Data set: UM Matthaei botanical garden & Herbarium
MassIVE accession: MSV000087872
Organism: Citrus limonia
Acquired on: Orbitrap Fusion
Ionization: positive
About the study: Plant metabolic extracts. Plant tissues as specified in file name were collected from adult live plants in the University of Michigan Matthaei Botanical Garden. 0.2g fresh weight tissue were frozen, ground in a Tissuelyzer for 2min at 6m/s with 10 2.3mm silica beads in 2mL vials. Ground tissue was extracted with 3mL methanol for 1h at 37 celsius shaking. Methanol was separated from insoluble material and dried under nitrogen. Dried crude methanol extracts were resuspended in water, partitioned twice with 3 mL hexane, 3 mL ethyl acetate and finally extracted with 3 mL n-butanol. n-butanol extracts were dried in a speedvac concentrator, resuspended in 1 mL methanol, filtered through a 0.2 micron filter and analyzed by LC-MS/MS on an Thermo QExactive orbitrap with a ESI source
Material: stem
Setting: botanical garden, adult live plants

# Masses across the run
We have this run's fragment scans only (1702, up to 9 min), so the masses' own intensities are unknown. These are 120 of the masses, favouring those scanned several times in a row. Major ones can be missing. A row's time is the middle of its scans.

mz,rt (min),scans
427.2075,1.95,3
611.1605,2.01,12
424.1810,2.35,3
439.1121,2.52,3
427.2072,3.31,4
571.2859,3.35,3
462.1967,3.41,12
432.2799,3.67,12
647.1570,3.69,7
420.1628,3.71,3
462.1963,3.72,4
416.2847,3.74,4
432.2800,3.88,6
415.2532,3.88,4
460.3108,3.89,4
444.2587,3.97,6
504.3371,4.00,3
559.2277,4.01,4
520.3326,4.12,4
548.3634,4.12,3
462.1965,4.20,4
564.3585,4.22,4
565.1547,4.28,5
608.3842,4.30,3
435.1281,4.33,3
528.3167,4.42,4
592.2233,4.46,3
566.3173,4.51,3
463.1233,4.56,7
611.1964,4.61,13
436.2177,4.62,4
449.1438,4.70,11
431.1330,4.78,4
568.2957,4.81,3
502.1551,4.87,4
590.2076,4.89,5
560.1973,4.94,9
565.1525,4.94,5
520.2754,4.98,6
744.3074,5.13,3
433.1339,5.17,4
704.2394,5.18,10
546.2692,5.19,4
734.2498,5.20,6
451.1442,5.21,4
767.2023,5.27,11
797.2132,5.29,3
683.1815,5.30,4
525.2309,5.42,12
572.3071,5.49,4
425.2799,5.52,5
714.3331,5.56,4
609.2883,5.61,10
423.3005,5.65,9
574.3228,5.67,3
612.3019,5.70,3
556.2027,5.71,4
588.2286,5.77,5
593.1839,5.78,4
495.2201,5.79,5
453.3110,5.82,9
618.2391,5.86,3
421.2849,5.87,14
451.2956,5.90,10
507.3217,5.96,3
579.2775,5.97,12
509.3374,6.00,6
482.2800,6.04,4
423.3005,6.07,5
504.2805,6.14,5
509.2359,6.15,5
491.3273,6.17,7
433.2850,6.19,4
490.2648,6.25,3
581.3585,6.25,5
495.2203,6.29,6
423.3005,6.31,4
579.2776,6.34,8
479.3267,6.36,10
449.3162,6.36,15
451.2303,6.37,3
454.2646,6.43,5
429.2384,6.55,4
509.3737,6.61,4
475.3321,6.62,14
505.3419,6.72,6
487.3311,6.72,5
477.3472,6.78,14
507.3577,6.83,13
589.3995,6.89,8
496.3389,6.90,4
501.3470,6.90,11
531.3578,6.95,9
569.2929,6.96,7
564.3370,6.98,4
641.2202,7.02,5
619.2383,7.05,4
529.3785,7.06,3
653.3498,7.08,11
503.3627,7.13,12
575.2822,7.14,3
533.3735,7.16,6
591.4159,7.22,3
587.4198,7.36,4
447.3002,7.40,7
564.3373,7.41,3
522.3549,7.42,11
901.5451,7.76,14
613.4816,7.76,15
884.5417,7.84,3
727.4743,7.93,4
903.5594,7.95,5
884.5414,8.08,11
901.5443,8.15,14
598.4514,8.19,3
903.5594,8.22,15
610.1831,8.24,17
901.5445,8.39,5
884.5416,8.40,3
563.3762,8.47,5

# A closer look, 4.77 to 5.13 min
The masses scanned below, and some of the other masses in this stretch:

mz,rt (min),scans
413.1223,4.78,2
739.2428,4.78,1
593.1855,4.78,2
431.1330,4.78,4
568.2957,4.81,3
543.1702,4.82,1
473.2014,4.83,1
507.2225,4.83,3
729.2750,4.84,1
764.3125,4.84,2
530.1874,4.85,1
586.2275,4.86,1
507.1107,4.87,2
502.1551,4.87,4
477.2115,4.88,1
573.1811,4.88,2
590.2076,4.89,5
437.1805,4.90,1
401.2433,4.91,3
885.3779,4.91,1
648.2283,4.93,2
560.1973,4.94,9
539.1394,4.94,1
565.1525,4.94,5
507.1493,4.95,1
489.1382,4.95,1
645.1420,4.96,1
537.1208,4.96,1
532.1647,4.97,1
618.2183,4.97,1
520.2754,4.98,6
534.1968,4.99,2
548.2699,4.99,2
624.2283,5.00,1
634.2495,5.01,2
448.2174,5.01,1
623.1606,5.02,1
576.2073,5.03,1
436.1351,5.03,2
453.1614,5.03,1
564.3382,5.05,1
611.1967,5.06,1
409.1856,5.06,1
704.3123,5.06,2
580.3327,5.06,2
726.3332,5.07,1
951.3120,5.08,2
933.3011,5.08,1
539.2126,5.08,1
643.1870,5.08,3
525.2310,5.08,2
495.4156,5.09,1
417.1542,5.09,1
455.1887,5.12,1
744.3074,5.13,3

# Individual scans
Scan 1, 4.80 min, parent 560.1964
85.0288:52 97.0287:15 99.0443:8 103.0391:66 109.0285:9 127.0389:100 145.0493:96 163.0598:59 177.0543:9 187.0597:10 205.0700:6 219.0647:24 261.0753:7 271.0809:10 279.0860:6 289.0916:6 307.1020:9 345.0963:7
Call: C24H34NO14+; most likely C24H30O14 as [M+NH4]+. No structure assigned. Estimated probability 0.99. Class: Saccharolipids.
Structure candidates for C24H30O14 [M+NH4]+, most likely first:
  0.18 COc1c(CCC(=O)O)c(OC2OC(COC(=O)CC(C)(O)CC(=O)O)C(O)C(O)C2O)cc2occc12
  0.10 COc1c(OC2OC(COC(=O)CC(C)(O)CC(=O)O)C(O)C(O)C2O)c(CCC(=O)O)cc2ccoc12 (in silico)
  0.72 other
Peak formulas, by exact mass:
  m/z 307.1020 C12H19O9+
  m/z 289.0916 C12H17O8+
  m/z 279.0860 C14H15O6+
  m/z 271.0809 C12H15O7+
  m/z 261.0753 C14H13O5+
  m/z 219.0647 C12H11O4+
  m/z 205.0700 C8H13O6+
  m/z 187.0597 C8H11O5+
  m/z 177.0543 C10H9O3+
  m/z 163.0598 C6H11O5+
  m/z 145.0493 C6H9O4+
  m/z 127.0389 C6H7O3+
  m/z 109.0285 C6H5O2+
  m/z 103.0391 C4H7O3+
  m/z 99.0443 C5H7O2+
  m/z 97.0287 C5H5O2+
  m/z 85.0288 C4H5O2+

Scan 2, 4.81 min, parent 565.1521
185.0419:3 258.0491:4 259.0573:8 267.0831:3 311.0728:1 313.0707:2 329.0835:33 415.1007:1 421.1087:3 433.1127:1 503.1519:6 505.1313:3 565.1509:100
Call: Comes out with scan 1, and the two masses fit one molecule, C24H30O14, as [M+NH4]+ there and [M+Na]+ here. [M+Na]+ of C24H30O14; a weak lead is COc1c(CCC(=O)O)c(OC2OC(COC(=O)CC(C)(O)CC(=O)O)C(O)C(O)C2O)cc2occc12 or something close to it. Estimated probability 0.50.
Structure candidates for C24H30O14 [M+Na]+, most likely first:
  0.27 COc1c(CCC(=O)O)c(OC2OC(COC(=O)CC(C)(O)CC(=O)O)C(O)C(O)C2O)cc2occc12
  0.07 COc1c(OC2OC(COC(=O)CC(C)(O)CC(=O)O)C(O)C(O)C2O)c(CCC(=O)O)cc2ccoc12 (in silico)
  0.66 other
Peak formulas, by exact mass:
  m/z 565.1509 C24H30NaO14+ (precursor)
  m/z 505.1313 C22H26NaO12+ (C2H4O2 lost)
  m/z 503.1519 C23H28NaO11+ (CH2O3 lost)
  m/z 433.1127 C21H21O10+
  m/z 415.1007 C19H20NaO9+
  m/z 329.0835 C12H18NaO9+
  m/z 313.0707 C17H13O6+
  m/z 259.0573 C12H12NaO5+
  m/z 185.0419 C6H10NaO5+

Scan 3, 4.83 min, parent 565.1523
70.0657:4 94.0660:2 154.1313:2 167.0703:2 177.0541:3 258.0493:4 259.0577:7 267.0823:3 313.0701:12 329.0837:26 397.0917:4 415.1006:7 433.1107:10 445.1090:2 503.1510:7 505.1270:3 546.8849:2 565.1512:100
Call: Elutes with scan 1, and together they fit one molecule, C24H30O14, as [M+NH4]+ there and [M+Na]+ here. Going by this scan only: Neutral losses: C5H8O4 to 433.1107. Fragments with one fitting formula: 70.0657 C4H8N+.

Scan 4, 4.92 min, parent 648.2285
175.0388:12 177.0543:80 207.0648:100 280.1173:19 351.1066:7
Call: C31H38NO14+; most likely C31H37NO14 as [M+H]+. No structure assigned. Estimated probability 0.94.
Structure candidates for C31H37NO14 [M+H]+, most likely first:
  0.10 COc1cc(C=CC(=O)NCCCC(=O)O)ccc1OC1OC(COC(=O)C=Cc2cc(OC)c(O)c(OC)c2)C(O)C(O)C1O (in silico)
  0.90 other
Peak formulas, by exact mass:
  m/z 351.1066 C17H19O8+
  m/z 280.1173 C14H18NO5+
  m/z 207.0648 C11H11O4+
  m/z 177.0543 C10H9O3+
  m/z 175.0388 C10H7O3+

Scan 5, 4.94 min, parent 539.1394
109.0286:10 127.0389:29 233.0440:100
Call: Ion formula probably C24H27O14+. Estimated probability 0.85.
Peak formulas, by exact mass:
  m/z 233.0440 C12H9O5+
  m/z 127.0389 C6H7O3+
  m/z 109.0286 C6H5O2+

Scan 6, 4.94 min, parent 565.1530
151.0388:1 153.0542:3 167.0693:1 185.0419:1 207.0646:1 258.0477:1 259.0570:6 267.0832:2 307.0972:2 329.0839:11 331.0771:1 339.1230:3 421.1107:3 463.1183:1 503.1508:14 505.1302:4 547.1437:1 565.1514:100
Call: Appears at about the same time as scan 1, and together they fit one molecule, C24H30O14, as [M+NH4]+ there and [M+Na]+ here. The ion is then C24H30NaO14+.
Peak formulas, by exact mass:
  m/z 565.1514 C24H30NaO14+ (precursor)
  m/z 547.1437 C24H28NaO13+ (H2O lost)
  m/z 421.1107 C18H22NaO10+
  m/z 339.1230 C20H19O5+
  m/z 329.0839 C12H18NaO9+
  m/z 307.0972 C19H15O4+
  m/z 267.0832 C11H16NaO6+
  m/z 259.0570 C12H12NaO5+
  m/z 207.0646 C11H11O4+
  m/z 185.0419 C6H10NaO5+
  m/z 153.0542 C8H9O3+
  m/z 151.0388 C8H7O3+

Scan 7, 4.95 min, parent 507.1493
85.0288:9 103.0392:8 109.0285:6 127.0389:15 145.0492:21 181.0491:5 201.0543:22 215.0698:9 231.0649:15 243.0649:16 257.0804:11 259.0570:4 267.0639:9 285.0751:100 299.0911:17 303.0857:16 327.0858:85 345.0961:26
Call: Ion formula C24H27O12+; adduct and structure open. Estimated probability 0.95.
Peak formulas, by exact mass:
  m/z 345.0961 C18H17O7+
  m/z 327.0858 C18H15O6+
  m/z 303.0857 C16H15O6+
  m/z 299.0911 C17H15O5+
  m/z 285.0751 C16H13O5+
  m/z 257.0804 C15H13O4+
  m/z 243.0649 C14H11O4+
  m/z 231.0649 C13H11O4+
  m/z 215.0698 C13H11O3+
  m/z 201.0543 C12H9O3+
  m/z 181.0491 C9H9O4+
  m/z 145.0492 C6H9O4+
  m/z 127.0389 C6H7O3+
  m/z 109.0285 C6H5O2+
  m/z 103.0392 C4H7O3+
  m/z 85.0288 C4H5O2+

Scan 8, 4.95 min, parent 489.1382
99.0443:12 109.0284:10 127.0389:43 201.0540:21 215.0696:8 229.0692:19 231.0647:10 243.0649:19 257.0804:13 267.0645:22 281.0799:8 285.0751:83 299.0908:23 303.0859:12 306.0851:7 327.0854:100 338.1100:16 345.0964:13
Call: Ion formula C24H25O11+; adduct and structure open. Estimated probability 0.90.
Peak formulas, by exact mass:
  m/z 345.0964 C18H17O7+
  m/z 303.0859 C16H15O6+
  m/z 299.0908 C17H15O5+
  m/z 285.0751 C16H13O5+
  m/z 267.0645 C16H11O4+
  m/z 257.0804 C15H13O4+
  m/z 243.0649 C14H11O4+
  m/z 231.0647 C13H11O4+
  m/z 215.0696 C13H11O3+
  m/z 201.0540 C12H9O3+
  m/z 127.0389 C6H7O3+
  m/z 109.0284 C6H5O2+
  m/z 99.0443 C5H7O2+

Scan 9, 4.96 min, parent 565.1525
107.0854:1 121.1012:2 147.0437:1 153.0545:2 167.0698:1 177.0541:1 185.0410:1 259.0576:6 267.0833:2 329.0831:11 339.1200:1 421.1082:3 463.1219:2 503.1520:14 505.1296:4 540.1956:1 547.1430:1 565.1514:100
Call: Appears at about the same time as scan 1, and the two masses fit one molecule, C24H30O14, as [M+NH4]+ there and [M+Na]+ here. [M+Na]+ of C24H30O14; a weak lead is COc1c(CCC(=O)O)c(OC2OC(COC(=O)CC(C)(O)CC(=O)O)C(O)C(O)C2O)cc2occc12 or something close to it. Estimated probability 0.51. Class: Saccharolipids.
Structure candidates for C24H30O14 [M+Na]+, most likely first:
  0.41 COc1c(CCC(=O)O)c(OC2OC(COC(=O)CC(C)(O)CC(=O)O)C(O)C(O)C2O)cc2occc12
  0.06 COc1c(OC2OC(COC(=O)CC(C)(O)CC(=O)O)C(O)C(O)C2O)c(CCC(=O)O)cc2ccoc12 (in silico)
  0.53 other
Peak formulas, by exact mass:
  m/z 565.1514 C24H30NaO14+ (precursor)
  m/z 547.1430 C24H28NaO13+ (H2O lost)
  m/z 503.1520 C23H28NaO11+ (CH2O3 lost)
  m/z 463.1219 C20H24NaO11+
  m/z 339.1200 C18H20NaO5+
  m/z 267.0833 C11H16NaO6+
  m/z 259.0576 C12H12NaO5+
  m/z 177.0541 C10H9O3+
  m/z 167.0698 C9H11O3+
  m/z 153.0545 C8H9O3+
  m/z 147.0437 C9H7O2+
  m/z 121.1012 C9H13+
  m/z 107.0854 C8H11+

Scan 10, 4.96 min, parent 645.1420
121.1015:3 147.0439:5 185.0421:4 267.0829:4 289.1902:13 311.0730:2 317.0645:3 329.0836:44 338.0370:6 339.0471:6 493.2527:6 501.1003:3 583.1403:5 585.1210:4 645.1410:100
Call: [M+Na]+ of C28H30O16; a weak lead is COc1cc(-c2oc3cc(O)cc(O)c3c(=O)c2OC2OC(COC(=O)CC(C)(O)CC(=O)O)C(O)C(O)C2O)ccc1O or something close to it. Estimated probability 0.51.
Peak formulas, by exact mass:
  m/z 645.1410 C28H30NaO16+ (precursor)
  m/z 585.1210 C26H26NaO14+ (C2H4O2 lost)
  m/z 501.1003 C22H22NaO12+
  m/z 339.0471 C16H12NaO7+
  m/z 329.0836 C12H18NaO9+
  m/z 317.0645 C14H14NaO7+
  m/z 311.0730 C12H16NaO8+
  m/z 185.0421 C6H10NaO5+
  m/z 147.0439 C9H7O2+
  m/z 121.1015 C9H13+

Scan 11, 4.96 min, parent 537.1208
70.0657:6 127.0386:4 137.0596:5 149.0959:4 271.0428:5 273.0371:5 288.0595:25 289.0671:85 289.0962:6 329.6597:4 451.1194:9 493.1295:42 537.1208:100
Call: Fragments with one fitting formula: 149.0959 C10H13O+, 70.0657 C4H8N+.

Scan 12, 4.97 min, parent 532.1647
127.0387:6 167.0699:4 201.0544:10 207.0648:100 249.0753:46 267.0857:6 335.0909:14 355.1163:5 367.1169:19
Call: Fragments with one fitting formula: 127.0387 C6H7O3+.

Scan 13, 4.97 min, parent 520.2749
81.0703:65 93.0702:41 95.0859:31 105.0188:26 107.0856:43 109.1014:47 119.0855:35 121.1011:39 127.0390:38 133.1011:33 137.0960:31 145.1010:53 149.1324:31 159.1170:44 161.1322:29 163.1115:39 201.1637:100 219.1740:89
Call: C24H42NO11+; most likely C24H38O11 as [M+NH4]+. No structure assigned. Estimated probability 0.97.
Peak formulas, by exact mass:
  m/z 219.1740 C15H23O+
  m/z 201.1637 C15H21+
  m/z 163.1115 C11H15O+
  m/z 161.1322 C12H17+
  m/z 159.1170 C12H15+
  m/z 149.1324 C11H17+
  m/z 145.1010 C11H13+
  m/z 137.0960 C9H13O+
  m/z 133.1011 C10H13+
  m/z 127.0390 C6H7O3+
  m/z 121.1011 C9H13+
  m/z 119.0855 C9H11+
  m/z 109.1014 C8H13+
  m/z 107.0856 C8H11+
  m/z 105.0188 C3H5O4+
  m/z 95.0859 C7H11+
  m/z 93.0702 C7H9+
  m/z 81.0703 C6H9+

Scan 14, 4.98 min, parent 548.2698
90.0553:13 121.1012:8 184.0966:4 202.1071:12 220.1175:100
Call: Ion formula C25H42NO12+; adduct and structure open. Estimated probability 0.91.
Peak formulas, by exact mass:
  m/z 220.1175 C9H18NO5+
  m/z 202.1071 C9H16NO4+
  m/z 184.0966 C9H14NO3+
  m/z 121.1012 C9H13+
  m/z 90.0553 C3H8NO2+

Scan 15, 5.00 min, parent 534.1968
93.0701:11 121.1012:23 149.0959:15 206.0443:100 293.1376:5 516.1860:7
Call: Ion formula probably C26H32NO11+. Estimated probability 0.89. Class: Saccharolipids.
Peak formulas, by exact mass:
  m/z 516.1860 C26H30NO10+ (H2O lost)
  m/z 206.0443 C10H8NO4+
  m/z 149.0959 C10H13O+
  m/z 121.1012 C9H13+
  m/z 93.0701 C7H9+

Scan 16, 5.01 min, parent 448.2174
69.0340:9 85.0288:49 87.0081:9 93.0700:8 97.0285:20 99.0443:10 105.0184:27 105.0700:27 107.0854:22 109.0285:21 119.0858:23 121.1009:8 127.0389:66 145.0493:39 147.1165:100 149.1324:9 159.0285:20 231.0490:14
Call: C20H34NO10+; most likely C20H30O10 as [M+NH4]+. No structure assigned. Estimated probability 0.99.
Peak formulas, by exact mass:
  m/z 159.0285 C6H7O5+
  m/z 149.1324 C11H17+
  m/z 147.1165 C11H15+
  m/z 145.0493 C6H9O4+
  m/z 127.0389 C6H7O3+
  m/z 121.1009 C9H13+
  m/z 119.0858 C9H11+
  m/z 109.0285 C6H5O2+
  m/z 107.0854 C8H11+
  m/z 105.0700 C8H9+
  m/z 105.0184 C3H5O4+
  m/z 99.0443 C5H7O2+
  m/z 97.0285 C5H5O2+
  m/z 93.0700 C7H9+
  m/z 87.0081 C3H3O3+
  m/z 85.0288 C4H5O2+
  m/z 69.0340 C4H5O+

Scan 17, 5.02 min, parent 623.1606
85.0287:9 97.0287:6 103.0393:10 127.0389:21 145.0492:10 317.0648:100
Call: Elutes with scan 10, and the two masses fit one molecule, C28H30O16, as [M+Na]+ there and [M+H]+ here. [M+H]+ of C28H30O16; a weak lead is COc1cc(-c2oc3cc(O)cc(O)c3c(=O)c2OC2OC(COC(=O)CC(C)(O)CC(=O)O)C(O)C(O)C2O)ccc1O or something close to it. Estimated probability 0.53.
Structure candidates for C28H30O16 [M+H]+, most likely first:
  0.19 COc1cc(-c2oc3cc(O)cc(O)c3c(=O)c2OC2OC(COC(=O)CC(C)(O)CC(=O)O)C(O)C(O)C2O)ccc1O
  0.81 other
Peak formulas, by exact mass:
  m/z 317.0648 C16H13O7+
  m/z 145.0492 C6H9O4+
  m/z 127.0389 C6H7O3+
  m/z 103.0393 C4H7O3+
  m/z 97.0287 C5H5O2+
  m/z 85.0287 C4H5O2+

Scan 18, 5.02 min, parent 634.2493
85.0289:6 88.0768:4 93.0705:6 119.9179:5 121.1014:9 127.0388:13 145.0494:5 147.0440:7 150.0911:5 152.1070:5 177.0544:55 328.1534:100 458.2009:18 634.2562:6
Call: Ion formula probably C31H40NO13+. A better scan would help confirm this.

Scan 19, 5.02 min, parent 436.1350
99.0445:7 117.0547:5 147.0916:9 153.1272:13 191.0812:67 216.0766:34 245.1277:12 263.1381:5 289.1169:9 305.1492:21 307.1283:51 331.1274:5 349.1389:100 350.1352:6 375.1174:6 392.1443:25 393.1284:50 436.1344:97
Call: Ranked ion formulas (unconfirmed): C19H22N3O9+, score 0.56. Top candidate: [M+H]+ of C19H21N3O9. If C19H22N3O9+: assigned product ions: 393.1284 C18H21N2O8+, 350.1352 C16H20N3O6+, 349.1389 C17H21N2O6+, 307.1283 C15H19N2O5+, 305.1492 C16H21N2O4+, 216.0766 C11H10N3O2+, 191.0812 C10H11N2O2+, 153.1272 C10H17O+, 147.0916 C9H11N2+, 117.0547 C5H9O3+, 99.0445 C5H7O2+.

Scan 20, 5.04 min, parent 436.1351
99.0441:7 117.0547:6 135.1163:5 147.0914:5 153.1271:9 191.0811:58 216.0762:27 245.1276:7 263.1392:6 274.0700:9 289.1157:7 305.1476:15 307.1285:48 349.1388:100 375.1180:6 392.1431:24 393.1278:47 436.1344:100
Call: Fragments with one fitting formula: 153.1271 C10H17O+, 147.0914 C9H11N2+, 117.0547 C5H9O3+, 99.0441 C5H7O2+.

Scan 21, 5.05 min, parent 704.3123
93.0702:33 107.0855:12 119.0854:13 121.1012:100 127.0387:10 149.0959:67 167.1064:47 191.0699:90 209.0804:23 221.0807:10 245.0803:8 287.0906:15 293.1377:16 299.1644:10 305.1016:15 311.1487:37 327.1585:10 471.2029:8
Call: C32H50NO16+; most likely C32H46O16 as [M+NH4]+. No structure assigned. Estimated probability 0.98.
Peak formulas, by exact mass:
  m/z 327.1585 C20H23O4+
  m/z 311.1487 C16H23O6+
  m/z 305.1016 C16H17O6+
  m/z 299.1644 C19H23O3+
  m/z 293.1377 C16H21O5+
  m/z 245.0803 C14H13O4+
  m/z 221.0807 C12H13O4+
  m/z 209.0804 C11H13O4+
  m/z 191.0699 C11H11O3+
  m/z 167.1064 C10H15O2+
  m/z 149.0959 C10H13O+
  m/z 127.0387 C6H7O3+
  m/z 121.1012 C9H13+
  m/z 119.0854 C9H11+
  m/z 107.0855 C8H11+
  m/z 93.0702 C7H9+

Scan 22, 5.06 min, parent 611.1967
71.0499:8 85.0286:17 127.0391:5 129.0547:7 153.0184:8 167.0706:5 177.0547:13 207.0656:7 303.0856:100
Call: [M+H]+ of C28H34O15; probably Hesperidin, COc1ccc(C2CC(=O)c3c(O)cc(OC4OC(COC5OC(C)C(O)C(O)C5O)C(O)C(O)C4O)cc3O2)cc1O or a near isomer. Estimated probability 0.87. Class: Flavonoids.
Structure candidates for C28H34O15 [M+H]+, most likely first:
  0.50 Hesperidin, COc1ccc(C2CC(=O)c3c(O)cc(OC4OC(COC5OC(C)C(O)C(O)C5O)C(O)C(O)C4O)cc3O2)cc1O
  0.06 Neohesperidin, COc1ccc(C2CC(=O)c3c(O)cc(OC4OC(CO)C(O)C(O)C4OC4OC(C)C(O)C(O)C4O)cc3O2)cc1O
  0.44 other
Peak formulas, by exact mass:
  m/z 303.0856 C16H15O6+
  m/z 207.0656 C11H11O4+
  m/z 177.0547 C10H9O3+
  m/z 167.0706 C9H11O3+
  m/z 153.0184 C7H5O4+
  m/z 129.0547 C6H9O3+
  m/z 127.0391 C6H7O3+
  m/z 85.0286 C4H5O2+
  m/z 71.0499 C4H7O+

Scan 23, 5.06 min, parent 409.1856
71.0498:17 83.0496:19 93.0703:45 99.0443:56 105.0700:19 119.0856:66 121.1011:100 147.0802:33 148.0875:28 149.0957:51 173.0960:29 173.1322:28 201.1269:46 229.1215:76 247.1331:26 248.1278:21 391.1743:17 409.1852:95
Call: C21H29O8+; most likely C21H28O8 as [M+H]+. No structure assigned. Estimated probability 0.75. Class: Prenol lipids.
Peak formulas, by exact mass:
  m/z 409.1852 C21H29O8+ (precursor)
  m/z 391.1743 C21H27O7+ (H2O lost)
  m/z 247.1331 C15H19O3+
  m/z 201.1269 C14H17O+
  m/z 173.1322 C13H17+
  m/z 173.0960 C12H13O+
  m/z 149.0957 C10H13O+
  m/z 148.0875 C10H12O+•
  m/z 147.0802 C10H11O+
  m/z 121.1011 C9H13+
  m/z 119.0856 C9H11+
  m/z 105.0700 C8H9+
  m/z 99.0443 C5H7O2+
  m/z 93.0703 C7H9+
  m/z 83.0496 C5H7O+
  m/z 71.0498 C4H7O+

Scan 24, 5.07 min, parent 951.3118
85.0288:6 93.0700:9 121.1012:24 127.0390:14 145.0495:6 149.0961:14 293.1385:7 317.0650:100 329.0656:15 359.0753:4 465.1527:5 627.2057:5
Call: Ion formula C44H55O23+; adduct and structure open. Estimated probability 0.96.
Peak formulas, by exact mass:
  m/z 627.2057 C32H35O13+
  m/z 329.0656 C17H13O7+
  m/z 317.0650 C16H13O7+
  m/z 293.1385 C16H21O5+
  m/z 149.0961 C10H13O+
  m/z 145.0495 C6H9O4+
  m/z 127.0390 C6H7O3+
  m/z 121.1012 C9H13+
  m/z 93.0700 C7H9+
  m/z 85.0288 C4H5O2+

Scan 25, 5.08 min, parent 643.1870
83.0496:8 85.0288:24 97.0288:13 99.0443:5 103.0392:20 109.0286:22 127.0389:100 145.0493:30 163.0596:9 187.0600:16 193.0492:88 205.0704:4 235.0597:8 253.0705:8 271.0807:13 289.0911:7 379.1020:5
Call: C28H35O17+; most likely C28H34O17 as [M+H]+. No structure assigned. Estimated probability 0.95.
Peak formulas, by exact mass:
  m/z 379.1020 C18H19O9+
  m/z 289.0911 C12H17O8+
  m/z 271.0807 C12H15O7+
  m/z 253.0705 C12H13O6+
  m/z 235.0597 C12H11O5+
  m/z 205.0704 C8H13O6+
  m/z 193.0492 C10H9O4+
  m/z 187.0600 C8H11O5+
  m/z 163.0596 C6H11O5+
  m/z 145.0493 C6H9O4+
  m/z 127.0389 C6H7O3+
  m/z 109.0286 C6H5O2+
  m/z 103.0392 C4H7O3+
  m/z 99.0443 C5H7O2+
  m/z 97.0288 C5H5O2+
  m/z 85.0288 C4H5O2+
  m/z 83.0496 C5H7O+

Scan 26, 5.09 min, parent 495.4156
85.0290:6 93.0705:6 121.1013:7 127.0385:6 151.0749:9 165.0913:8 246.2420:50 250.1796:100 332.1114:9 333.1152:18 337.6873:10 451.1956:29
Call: Fragments with one fitting formula: 165.0913 C10H13O2+, 121.1013 C9H13+, 85.0290 C4H5O2+.

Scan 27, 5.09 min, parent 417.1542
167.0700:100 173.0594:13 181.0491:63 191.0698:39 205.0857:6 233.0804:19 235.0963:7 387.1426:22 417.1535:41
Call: Ion formula C22H25O8+; adduct and structure open. Estimated probability 1.00. Class: Furanoid lignans.
Peak formulas, by exact mass:
  m/z 417.1535 C22H25O8+ (precursor)
  m/z 235.0963 C13H15O4+
  m/z 233.0804 C13H13O4+
  m/z 205.0857 C12H13O3+
  m/z 191.0698 C11H11O3+
  m/z 181.0491 C9H9O4+
  m/z 173.0594 C11H9O2+
  m/z 167.0700 C9H11O3+

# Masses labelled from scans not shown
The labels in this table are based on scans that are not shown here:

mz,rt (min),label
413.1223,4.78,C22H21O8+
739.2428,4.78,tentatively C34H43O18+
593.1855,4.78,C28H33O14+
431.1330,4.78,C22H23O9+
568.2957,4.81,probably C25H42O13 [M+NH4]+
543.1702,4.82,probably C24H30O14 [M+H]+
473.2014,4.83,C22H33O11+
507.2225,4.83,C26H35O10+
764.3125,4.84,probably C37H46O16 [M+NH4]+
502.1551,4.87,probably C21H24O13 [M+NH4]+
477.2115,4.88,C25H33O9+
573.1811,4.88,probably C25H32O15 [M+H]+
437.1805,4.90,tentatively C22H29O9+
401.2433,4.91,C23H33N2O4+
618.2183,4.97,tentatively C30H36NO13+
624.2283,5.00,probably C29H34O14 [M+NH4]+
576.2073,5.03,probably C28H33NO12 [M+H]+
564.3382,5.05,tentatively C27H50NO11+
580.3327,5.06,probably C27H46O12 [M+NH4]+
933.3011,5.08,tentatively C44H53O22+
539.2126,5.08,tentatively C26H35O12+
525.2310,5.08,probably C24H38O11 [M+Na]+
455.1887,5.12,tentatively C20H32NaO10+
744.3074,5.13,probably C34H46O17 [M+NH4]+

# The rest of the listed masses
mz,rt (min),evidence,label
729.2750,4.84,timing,probably [M+H-H2O]+ of the molecule that gives 764.3125 (C37H46O16)
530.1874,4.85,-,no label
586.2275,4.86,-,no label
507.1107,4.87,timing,probably [M+Na]+ of the molecule that gives 502.1551 (C21H24O13)
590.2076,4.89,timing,probably [M+NH4]+ of the molecule that gives 573.1811 (C25H32O15)
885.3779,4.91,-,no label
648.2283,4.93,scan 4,probably C31H37NO14 [M+H]+
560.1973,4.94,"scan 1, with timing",probably [M+NH4]+ of the molecule that gives 565.1525 (C24H30O14)
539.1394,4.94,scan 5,tentatively C24H27O14+
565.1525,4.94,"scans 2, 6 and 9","tentatively COc1c(CCC(=O)O)c(OC2OC(COC(=O)CC(C)(O)CC(=O)O)C(O)C(O)C2O)cc2occc12 or an isomer, C24H30O14 [M+Na]+"
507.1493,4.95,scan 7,C24H27O12+
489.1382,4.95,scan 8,C24H25O11+
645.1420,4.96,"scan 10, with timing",probably [M+Na]+ of the molecule that gives 623.1606 (C28H30O16)
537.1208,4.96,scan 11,no label
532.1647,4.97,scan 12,no label
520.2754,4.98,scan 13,probably C24H38O11 [M+NH4]+
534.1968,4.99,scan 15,tentatively C26H32NO11+
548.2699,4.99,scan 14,C25H42NO12+
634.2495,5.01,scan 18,tentatively C31H40NO13+
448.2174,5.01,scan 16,probably C20H30O10 [M+NH4]+
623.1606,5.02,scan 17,"tentatively COc1cc(-c2oc3cc(O)cc(O)c3c(=O)c2OC2OC(COC(=O)CC(C)(O)CC(=O)O)C(O)C(O)C2O)ccc1O or an isomer, C28H30O16 [M+H]+"
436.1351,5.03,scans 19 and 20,no label
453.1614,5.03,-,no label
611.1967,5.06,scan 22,"likely Hesperidin or an isomer, C28H34O15 [M+H]+"
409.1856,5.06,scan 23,probably C21H28O8 [M+H]+
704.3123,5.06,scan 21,probably C32H46O16 [M+NH4]+
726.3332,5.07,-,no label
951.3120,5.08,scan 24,C44H55O23+
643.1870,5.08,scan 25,probably C28H34O17 [M+H]+
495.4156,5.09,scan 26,no label
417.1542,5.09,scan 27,C22H25O8+

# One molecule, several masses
- At 4.84 min, 2 masses probably come from one molecule, C37H46O16: 764.3125 [M+NH4]+ and 729.2750 [M+H-H2O]+.
- At 4.87 min, 2 masses probably come from one molecule, C21H24O13: 502.1551 [M+NH4]+ and 507.1107 [M+Na]+.
- At 4.88 min, 2 masses probably come from one molecule, C25H32O15: 573.1811 [M+H]+ and 590.2076 [M+NH4]+.
- At 4.94 min, 2 masses probably come from one molecule, tentatively COc1c(CCC(=O)O)c(OC2OC(COC(=O)CC(C)(O)CC(=O)O)C(O)C(O)C2O)cc2occc12 or an isomer (C24H30O14): 565.1525 [M+Na]+ and 560.1973 [M+NH4]+.
- At 5.02 min, 2 masses probably come from one molecule, tentatively COc1cc(-c2oc3cc(O)cc(O)c3c(=O)c2OC2OC(COC(=O)CC(C)(O)CC(=O)O)C(O)C(O)C2O)ccc1O or an isomer (C28H30O16): 623.1606 [M+H]+ and 645.1420 [M+Na]+.